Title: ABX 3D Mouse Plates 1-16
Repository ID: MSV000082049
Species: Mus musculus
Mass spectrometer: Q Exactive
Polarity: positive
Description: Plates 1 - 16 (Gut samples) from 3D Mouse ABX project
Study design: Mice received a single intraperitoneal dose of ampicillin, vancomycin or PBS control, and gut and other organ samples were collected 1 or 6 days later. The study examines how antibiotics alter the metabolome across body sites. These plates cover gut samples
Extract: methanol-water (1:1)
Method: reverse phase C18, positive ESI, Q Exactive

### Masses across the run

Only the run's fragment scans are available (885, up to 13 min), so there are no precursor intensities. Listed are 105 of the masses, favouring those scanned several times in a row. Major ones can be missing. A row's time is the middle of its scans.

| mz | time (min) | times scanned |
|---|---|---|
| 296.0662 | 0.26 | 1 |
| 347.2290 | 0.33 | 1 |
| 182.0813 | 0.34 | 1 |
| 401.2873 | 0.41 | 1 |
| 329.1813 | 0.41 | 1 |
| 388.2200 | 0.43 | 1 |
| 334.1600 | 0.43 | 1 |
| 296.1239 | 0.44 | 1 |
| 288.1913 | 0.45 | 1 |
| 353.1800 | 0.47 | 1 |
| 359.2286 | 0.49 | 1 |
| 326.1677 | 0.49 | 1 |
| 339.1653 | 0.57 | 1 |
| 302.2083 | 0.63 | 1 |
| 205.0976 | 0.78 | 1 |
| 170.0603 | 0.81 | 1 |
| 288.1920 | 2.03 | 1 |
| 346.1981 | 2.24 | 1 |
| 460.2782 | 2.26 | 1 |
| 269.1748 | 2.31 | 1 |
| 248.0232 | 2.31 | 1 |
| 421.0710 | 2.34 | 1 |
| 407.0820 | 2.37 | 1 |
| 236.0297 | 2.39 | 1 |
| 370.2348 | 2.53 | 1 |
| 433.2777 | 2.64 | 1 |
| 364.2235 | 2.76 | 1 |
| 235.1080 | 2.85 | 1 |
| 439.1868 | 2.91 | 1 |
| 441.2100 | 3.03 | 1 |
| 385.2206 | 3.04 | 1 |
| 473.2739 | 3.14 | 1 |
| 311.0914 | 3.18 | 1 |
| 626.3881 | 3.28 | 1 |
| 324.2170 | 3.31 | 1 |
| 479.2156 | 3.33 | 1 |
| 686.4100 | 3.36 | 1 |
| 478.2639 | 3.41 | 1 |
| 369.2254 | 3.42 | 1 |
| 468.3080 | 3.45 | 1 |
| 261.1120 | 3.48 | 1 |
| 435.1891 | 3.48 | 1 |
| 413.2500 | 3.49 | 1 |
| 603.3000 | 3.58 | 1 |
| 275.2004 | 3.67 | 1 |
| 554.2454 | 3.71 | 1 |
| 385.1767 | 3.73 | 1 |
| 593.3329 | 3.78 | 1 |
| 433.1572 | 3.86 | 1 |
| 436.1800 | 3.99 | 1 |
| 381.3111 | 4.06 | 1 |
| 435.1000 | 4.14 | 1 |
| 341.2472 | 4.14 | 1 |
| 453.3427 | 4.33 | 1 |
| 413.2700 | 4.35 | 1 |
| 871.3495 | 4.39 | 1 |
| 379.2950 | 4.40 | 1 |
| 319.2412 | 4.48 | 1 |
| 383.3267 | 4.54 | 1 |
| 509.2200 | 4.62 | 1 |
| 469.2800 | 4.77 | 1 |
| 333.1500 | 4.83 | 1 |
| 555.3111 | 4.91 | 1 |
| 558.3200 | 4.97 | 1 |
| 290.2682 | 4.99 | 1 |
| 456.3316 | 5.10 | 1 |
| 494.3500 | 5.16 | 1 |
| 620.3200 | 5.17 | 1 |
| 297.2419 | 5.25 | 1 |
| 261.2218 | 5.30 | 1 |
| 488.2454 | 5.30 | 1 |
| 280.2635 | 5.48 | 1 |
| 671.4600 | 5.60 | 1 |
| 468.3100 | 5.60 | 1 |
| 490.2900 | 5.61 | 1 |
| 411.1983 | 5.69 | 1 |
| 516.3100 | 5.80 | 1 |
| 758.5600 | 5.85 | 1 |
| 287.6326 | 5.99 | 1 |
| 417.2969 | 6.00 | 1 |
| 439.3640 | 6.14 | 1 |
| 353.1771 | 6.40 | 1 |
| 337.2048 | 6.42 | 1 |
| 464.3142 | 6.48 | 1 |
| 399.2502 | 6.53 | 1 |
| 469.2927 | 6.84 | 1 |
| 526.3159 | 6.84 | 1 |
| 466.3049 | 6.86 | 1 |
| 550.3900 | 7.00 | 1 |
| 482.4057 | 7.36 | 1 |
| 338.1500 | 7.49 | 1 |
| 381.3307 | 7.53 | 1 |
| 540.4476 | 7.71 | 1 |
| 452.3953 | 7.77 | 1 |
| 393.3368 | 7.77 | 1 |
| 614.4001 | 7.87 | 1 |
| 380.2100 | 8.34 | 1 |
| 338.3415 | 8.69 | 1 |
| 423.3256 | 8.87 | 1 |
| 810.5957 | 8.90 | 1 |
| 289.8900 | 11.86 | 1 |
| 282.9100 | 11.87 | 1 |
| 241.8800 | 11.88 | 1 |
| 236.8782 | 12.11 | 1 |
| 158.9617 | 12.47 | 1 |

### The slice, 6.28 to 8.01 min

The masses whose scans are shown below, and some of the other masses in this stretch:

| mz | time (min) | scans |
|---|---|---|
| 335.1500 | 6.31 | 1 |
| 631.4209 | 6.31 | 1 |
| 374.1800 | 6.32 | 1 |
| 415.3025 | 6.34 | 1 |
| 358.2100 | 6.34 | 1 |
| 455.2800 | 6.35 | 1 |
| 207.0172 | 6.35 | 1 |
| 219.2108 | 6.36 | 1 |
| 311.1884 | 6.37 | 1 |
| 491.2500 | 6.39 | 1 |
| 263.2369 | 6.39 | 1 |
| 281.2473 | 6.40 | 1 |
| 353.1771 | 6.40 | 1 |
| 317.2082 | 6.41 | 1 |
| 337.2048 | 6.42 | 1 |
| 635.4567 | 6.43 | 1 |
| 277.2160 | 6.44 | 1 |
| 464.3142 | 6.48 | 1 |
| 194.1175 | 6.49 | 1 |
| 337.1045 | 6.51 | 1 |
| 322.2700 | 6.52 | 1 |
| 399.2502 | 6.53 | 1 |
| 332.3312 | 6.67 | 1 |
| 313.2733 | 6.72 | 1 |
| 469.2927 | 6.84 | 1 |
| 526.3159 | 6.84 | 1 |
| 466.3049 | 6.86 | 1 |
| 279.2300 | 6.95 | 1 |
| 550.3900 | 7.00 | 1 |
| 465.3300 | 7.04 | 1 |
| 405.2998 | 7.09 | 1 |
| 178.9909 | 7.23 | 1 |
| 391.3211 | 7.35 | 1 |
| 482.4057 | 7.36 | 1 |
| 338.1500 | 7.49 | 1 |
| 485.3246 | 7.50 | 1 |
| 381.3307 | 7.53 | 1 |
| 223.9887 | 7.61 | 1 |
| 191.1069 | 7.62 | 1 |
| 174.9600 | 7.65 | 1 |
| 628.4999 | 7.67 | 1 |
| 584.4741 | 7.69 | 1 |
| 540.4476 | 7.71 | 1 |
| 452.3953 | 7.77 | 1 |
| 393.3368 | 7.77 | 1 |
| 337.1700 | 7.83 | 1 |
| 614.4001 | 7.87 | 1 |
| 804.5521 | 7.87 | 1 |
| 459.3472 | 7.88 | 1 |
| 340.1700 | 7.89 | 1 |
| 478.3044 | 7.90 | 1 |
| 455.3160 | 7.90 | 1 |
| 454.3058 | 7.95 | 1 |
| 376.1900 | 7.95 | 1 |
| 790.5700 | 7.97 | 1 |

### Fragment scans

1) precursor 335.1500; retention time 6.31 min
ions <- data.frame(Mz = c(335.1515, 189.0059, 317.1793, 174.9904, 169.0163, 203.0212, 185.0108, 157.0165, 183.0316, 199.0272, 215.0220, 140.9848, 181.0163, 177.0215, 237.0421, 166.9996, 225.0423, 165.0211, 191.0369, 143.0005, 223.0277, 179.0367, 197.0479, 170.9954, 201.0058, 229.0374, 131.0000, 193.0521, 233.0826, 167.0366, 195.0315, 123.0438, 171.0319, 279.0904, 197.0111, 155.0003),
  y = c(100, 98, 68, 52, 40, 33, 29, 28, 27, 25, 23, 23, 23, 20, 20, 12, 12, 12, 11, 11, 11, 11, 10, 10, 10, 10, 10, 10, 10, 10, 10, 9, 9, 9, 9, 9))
Probably not a sample metabolite as such: nickel adduct ion, NiC16H27N3O+.

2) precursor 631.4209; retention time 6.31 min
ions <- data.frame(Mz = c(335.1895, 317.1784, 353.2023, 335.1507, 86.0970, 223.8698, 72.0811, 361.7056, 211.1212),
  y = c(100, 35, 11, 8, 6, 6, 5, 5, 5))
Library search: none. No confident formula. Fragments with one fitting formula: 86.0970 C5H12N+, 72.0811 C4H10N+.

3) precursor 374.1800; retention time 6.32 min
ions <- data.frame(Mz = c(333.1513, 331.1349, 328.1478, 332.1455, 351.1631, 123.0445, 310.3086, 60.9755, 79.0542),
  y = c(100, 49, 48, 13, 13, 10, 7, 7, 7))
Reads as metal adduct ion.

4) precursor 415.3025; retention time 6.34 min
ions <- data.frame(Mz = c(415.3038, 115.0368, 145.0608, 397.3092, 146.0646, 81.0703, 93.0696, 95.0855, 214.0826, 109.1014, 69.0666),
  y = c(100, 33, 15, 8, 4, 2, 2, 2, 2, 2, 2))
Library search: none. Candidate ion formulas, none certain: C19H39N6O4+, score 0.12. Fragments with one fitting formula: 145.0608 C5H9N2O3+, 109.1014 C8H13+, 95.0855 C7H11+, 93.0696 C7H9+, 81.0703 C6H9+.

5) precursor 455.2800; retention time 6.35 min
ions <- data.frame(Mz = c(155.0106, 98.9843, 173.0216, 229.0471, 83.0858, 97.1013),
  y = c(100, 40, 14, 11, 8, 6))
Tentatively the lipid LPG O-15:1 (C21H43O8P, [M+H]+).
Peak assignments: 229.0471: C6H14O7P+; 173.0216: C3H10O6P+; 155.0106: C3H8O5P+; 98.9843: H4O4P+; 97.1013: C7H13+; 83.0858: C6H11+

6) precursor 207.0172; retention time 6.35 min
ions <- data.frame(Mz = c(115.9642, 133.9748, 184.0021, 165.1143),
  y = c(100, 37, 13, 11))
Reads as inorganic or metal-containing ion. This scan alone may not settle the call.

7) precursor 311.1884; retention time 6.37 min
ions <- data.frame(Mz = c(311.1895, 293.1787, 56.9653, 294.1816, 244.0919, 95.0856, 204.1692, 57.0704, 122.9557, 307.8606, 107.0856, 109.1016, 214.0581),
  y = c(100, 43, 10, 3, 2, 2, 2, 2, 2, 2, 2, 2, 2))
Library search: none. Candidate ion formulas, none certain: C16H28N2O2P+, score 0.74. The first would be C16H27N2O2P as [M+H]+. Precursor loses H2O to 293.1787.

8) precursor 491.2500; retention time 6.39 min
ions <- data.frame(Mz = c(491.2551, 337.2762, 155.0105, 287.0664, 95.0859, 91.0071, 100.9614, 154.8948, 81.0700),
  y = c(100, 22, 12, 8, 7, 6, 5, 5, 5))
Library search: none. No confident formula. Fragments with one fitting formula: 95.0859 C7H11+, 81.0700 C6H9+.

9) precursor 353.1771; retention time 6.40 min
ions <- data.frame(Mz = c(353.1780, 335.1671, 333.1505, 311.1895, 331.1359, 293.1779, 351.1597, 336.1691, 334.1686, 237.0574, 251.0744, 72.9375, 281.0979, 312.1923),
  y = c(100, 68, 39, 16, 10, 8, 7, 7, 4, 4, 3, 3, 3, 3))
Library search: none. Candidate ion formulas, none certain: C20H22FN4O+, score 0.71. The first would be C20H21FN4O as [M+H]+. Under C20H22FN4O+: fragments: 335.1671 C20H20FN4+, 237.0574 C13H6FN4+. Precursor loses H2O to 335.1671.

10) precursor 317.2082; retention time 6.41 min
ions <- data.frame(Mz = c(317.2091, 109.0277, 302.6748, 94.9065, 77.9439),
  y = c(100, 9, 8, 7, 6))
Ion formula probably C18H30NaO3+. This scan alone may not settle the call.

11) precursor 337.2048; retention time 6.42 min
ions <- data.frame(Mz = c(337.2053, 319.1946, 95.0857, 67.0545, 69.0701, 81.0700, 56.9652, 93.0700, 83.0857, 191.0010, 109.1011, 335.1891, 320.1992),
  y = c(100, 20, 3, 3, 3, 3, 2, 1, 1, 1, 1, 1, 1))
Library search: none. Candidate ion formulas, none certain: C17H29N4OS+, score 0.43. Precursor loses H2O to 319.1946. Fragments with one fitting formula: 109.1011 C8H13+, 95.0857 C7H11+, 93.0700 C7H9+, 83.0857 C6H11+, 81.0700 C6H9+, 69.0701 C5H9+, 67.0545 C5H7+.

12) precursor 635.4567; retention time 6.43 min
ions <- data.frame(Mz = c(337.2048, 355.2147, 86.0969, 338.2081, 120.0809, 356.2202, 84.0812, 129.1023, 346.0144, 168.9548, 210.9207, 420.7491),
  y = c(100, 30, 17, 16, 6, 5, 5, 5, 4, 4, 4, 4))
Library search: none. No confident formula. Fragments with one fitting formula: 120.0809 C8H10N+, 86.0969 C5H12N+. Often a marker: 86.0969 (leucine or isoleucine immonium); isomers are possible.

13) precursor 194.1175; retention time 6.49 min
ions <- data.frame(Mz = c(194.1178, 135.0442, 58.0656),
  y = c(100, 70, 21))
[M]+ of C11H16NO2; best candidate, uncertain: (4-carboxyphenyl)methyl-trimethylazanium, C[N+](C)(C)Cc1ccc(C(=O)O)cc1.
Ranked candidates for C11H16NO2 [M]+: (4-carboxyphenyl)methyl-trimethylazanium, C[N+](C)(C)Cc1ccc(C(=O)O)cc1, p=57%; (3-carboxyphenyl)methyl-trimethylazanium, C[N+](C)(C)Cc1cccc(C(=O)O)c1, p=6%; none of these, p=37%
Peak assignments: 194.1178: precursor; 135.0442: C8H7O2+ (C3H9N lost); 58.0656: C3H8N+ (C8H8O2 lost)

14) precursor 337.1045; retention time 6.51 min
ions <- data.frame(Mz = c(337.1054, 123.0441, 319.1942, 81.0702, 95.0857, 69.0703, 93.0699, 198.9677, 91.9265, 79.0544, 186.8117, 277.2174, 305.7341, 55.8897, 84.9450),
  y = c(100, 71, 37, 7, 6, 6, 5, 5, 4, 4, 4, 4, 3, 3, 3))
C18H18NaO5+; most likely C18H18O5 as [M+Na]+. No structure assigned. This scan alone may not settle the call.
Peak assignments: 337.1054: precursor; 123.0441: C7H7O2+; 95.0857: C7H11+; 93.0699: C7H9+; 81.0702: C6H9+; 79.0544: C6H7+; 69.0703: C5H9+

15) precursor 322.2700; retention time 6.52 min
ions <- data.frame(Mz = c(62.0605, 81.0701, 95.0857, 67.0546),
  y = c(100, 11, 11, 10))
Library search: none. No confident formula. Fragments with one fitting formula: 95.0857 C7H11+, 81.0701 C6H9+, 67.0546 C5H7+, 62.0605 C2H8NO+.

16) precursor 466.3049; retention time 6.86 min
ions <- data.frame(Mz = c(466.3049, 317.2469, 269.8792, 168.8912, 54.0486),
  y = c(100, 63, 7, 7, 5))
Ion formula probably C26H41N3NaO3+. This ion alone may not settle the call.

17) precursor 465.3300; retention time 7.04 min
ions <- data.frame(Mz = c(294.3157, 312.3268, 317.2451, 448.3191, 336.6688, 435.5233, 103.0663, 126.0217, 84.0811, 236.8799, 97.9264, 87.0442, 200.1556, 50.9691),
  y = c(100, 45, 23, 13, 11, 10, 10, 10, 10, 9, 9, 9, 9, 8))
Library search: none. No confident formula. Fragments with one fitting formula: 87.0442 C4H7O2+, 84.0811 C5H10N+.

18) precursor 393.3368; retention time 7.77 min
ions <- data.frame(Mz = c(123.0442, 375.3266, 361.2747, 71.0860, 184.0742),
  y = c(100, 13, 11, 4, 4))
C25H45O3+; most likely C25H44O3 as [M+H]+. No structure assigned.
Ranked candidates for C25H44O3 [M+H]+: 5-(2-hydroxynonadecyl)benzene-1,3-diol, CCCCCCCCCCCCCCCCCC(O)Cc1cc(O)cc(O)c1 (in silico), p=10%; none of these, p=90%
Peak assignments: 375.3266: C25H43O2+ (H2O lost); 123.0442: C7H7O2+; 71.0860: C5H11+

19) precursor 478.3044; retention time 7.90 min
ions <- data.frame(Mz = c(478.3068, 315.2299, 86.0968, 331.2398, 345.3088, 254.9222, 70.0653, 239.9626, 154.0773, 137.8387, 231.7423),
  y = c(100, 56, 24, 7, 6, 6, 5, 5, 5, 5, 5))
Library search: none. No confident formula. Fragments with one fitting formula: 86.0968 C5H12N+, 70.0653 C4H8N+. Often a marker: 86.0968 (leucine or isoleucine immonium); isomers are possible.

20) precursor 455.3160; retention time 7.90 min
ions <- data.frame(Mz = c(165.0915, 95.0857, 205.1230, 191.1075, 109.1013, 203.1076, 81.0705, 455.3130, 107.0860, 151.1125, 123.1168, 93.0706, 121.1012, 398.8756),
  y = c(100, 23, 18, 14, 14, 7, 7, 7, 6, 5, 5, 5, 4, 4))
The ion is C29H43O4+.
Peak assignments: 455.3130: precursor; 205.1230: C13H17O2+; 203.1076: C13H15O2+; 191.1075: C12H15O2+; 165.0915: C10H13O2+; 151.1125: C10H15O+; 123.1168: C9H15+; 121.1012: C9H13+; 109.1013: C8H13+; 107.0860: C8H11+; 95.0857: C7H11+; 93.0706: C7H9+; 81.0705: C6H9+

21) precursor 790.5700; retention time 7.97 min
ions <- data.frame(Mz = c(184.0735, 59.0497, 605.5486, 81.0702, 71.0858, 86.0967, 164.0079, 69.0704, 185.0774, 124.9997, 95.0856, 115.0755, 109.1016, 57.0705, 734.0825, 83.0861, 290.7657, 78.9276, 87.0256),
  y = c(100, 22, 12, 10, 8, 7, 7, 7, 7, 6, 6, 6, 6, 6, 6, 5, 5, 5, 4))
ether phosphatidylcholine; PC O-38:7; C46H80NO7P; [M+H]+.
Peak assignments: 605.5486: C39H73O4+ (C7H8NO3P lost); 184.0735: C5H15NO4P+; 124.9997: C2H6O4P+; 115.0755: C6H11O2+; 109.1016: C8H13+; 95.0856: C7H11+; 86.0967: C5H12N+; 83.0861: C6H11+; 81.0702: C6H9+; 71.0858: C5H11+; 69.0704: C5H9+; 59.0497: C3H7O+; 57.0705: C4H9+

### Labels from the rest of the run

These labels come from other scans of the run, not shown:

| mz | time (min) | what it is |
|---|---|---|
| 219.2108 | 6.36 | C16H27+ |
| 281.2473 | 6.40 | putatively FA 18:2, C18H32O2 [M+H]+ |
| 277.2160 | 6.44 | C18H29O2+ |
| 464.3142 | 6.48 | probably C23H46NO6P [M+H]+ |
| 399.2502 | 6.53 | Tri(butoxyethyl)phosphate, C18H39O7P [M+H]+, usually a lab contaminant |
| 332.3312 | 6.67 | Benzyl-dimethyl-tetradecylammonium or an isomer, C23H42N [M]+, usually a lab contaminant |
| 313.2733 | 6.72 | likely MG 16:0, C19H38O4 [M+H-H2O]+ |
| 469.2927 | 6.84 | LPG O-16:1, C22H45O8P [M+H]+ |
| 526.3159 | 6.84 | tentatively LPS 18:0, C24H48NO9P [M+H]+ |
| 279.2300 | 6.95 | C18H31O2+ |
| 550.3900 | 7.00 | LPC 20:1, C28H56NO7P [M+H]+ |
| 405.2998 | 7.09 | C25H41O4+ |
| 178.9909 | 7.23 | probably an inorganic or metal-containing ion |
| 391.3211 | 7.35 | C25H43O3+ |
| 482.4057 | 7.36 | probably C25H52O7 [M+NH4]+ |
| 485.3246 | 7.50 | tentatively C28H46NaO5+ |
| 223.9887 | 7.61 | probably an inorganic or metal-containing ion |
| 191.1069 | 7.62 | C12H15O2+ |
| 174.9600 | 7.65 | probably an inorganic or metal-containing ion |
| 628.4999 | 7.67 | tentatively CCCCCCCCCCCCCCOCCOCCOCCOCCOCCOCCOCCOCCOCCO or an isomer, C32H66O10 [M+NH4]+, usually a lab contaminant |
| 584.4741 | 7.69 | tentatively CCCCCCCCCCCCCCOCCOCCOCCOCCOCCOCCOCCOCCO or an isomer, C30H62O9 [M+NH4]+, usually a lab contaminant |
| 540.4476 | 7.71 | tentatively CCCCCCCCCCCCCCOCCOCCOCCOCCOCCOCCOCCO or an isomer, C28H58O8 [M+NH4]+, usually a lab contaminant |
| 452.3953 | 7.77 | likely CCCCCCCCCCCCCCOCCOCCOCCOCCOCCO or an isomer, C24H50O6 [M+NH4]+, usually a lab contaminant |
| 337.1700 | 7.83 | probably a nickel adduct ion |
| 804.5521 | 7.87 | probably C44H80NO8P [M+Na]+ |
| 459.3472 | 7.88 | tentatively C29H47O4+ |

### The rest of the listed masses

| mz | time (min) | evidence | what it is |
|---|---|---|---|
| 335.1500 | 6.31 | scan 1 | probably a nickel adduct ion |
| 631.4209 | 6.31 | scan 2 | unlabelled |
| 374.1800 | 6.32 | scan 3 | probably a metal adduct ion |
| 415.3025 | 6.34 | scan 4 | unlabelled |
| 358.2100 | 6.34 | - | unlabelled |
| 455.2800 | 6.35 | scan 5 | tentatively LPG O-15:1, C21H43O8P [M+H]+ |
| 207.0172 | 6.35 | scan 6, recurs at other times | probably an inorganic or metal-containing ion (perhaps background, or a peak's tail) |
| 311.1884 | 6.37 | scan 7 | unlabelled |
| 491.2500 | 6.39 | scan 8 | unlabelled |
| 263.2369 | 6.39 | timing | probably [M+H-H2O]+ of the molecule that gives 281.2473 (putatively FA 18:2) |
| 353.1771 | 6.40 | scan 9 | unlabelled |
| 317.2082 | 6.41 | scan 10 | tentatively C18H30NaO3+ |
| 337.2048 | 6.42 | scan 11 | unlabelled |
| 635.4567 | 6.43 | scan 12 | unlabelled |
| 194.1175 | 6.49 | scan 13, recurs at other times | tentatively (4-carboxyphenyl)methyl-trimethylazanium, C11H16NO2 [M]+, usually a lab contaminant (perhaps background, or a peak's tail) |
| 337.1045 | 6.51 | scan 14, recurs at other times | probably C18H18O5 [M+Na]+ (perhaps background, or a peak's tail) |
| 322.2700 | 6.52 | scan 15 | unlabelled |
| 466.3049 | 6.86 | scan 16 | tentatively C26H41N3NaO3+ |
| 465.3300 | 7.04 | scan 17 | unlabelled |
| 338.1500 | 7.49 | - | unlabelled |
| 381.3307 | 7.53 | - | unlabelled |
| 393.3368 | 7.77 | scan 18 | probably C25H44O3 [M+H]+ |
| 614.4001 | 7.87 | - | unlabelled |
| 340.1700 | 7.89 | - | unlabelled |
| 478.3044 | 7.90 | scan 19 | unlabelled |
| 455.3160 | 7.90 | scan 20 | C29H43O4+ |
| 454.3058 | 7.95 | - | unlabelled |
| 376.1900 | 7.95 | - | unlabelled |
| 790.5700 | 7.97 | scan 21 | PC O-38:7, C46H80NO7P [M+H]+ |

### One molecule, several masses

- At 6.40 min, 2 masses probably come from one molecule, putatively FA 18:2 (C18H32O2): 281.2473 [M+H]+ and 263.2369 [M+H-H2O]+.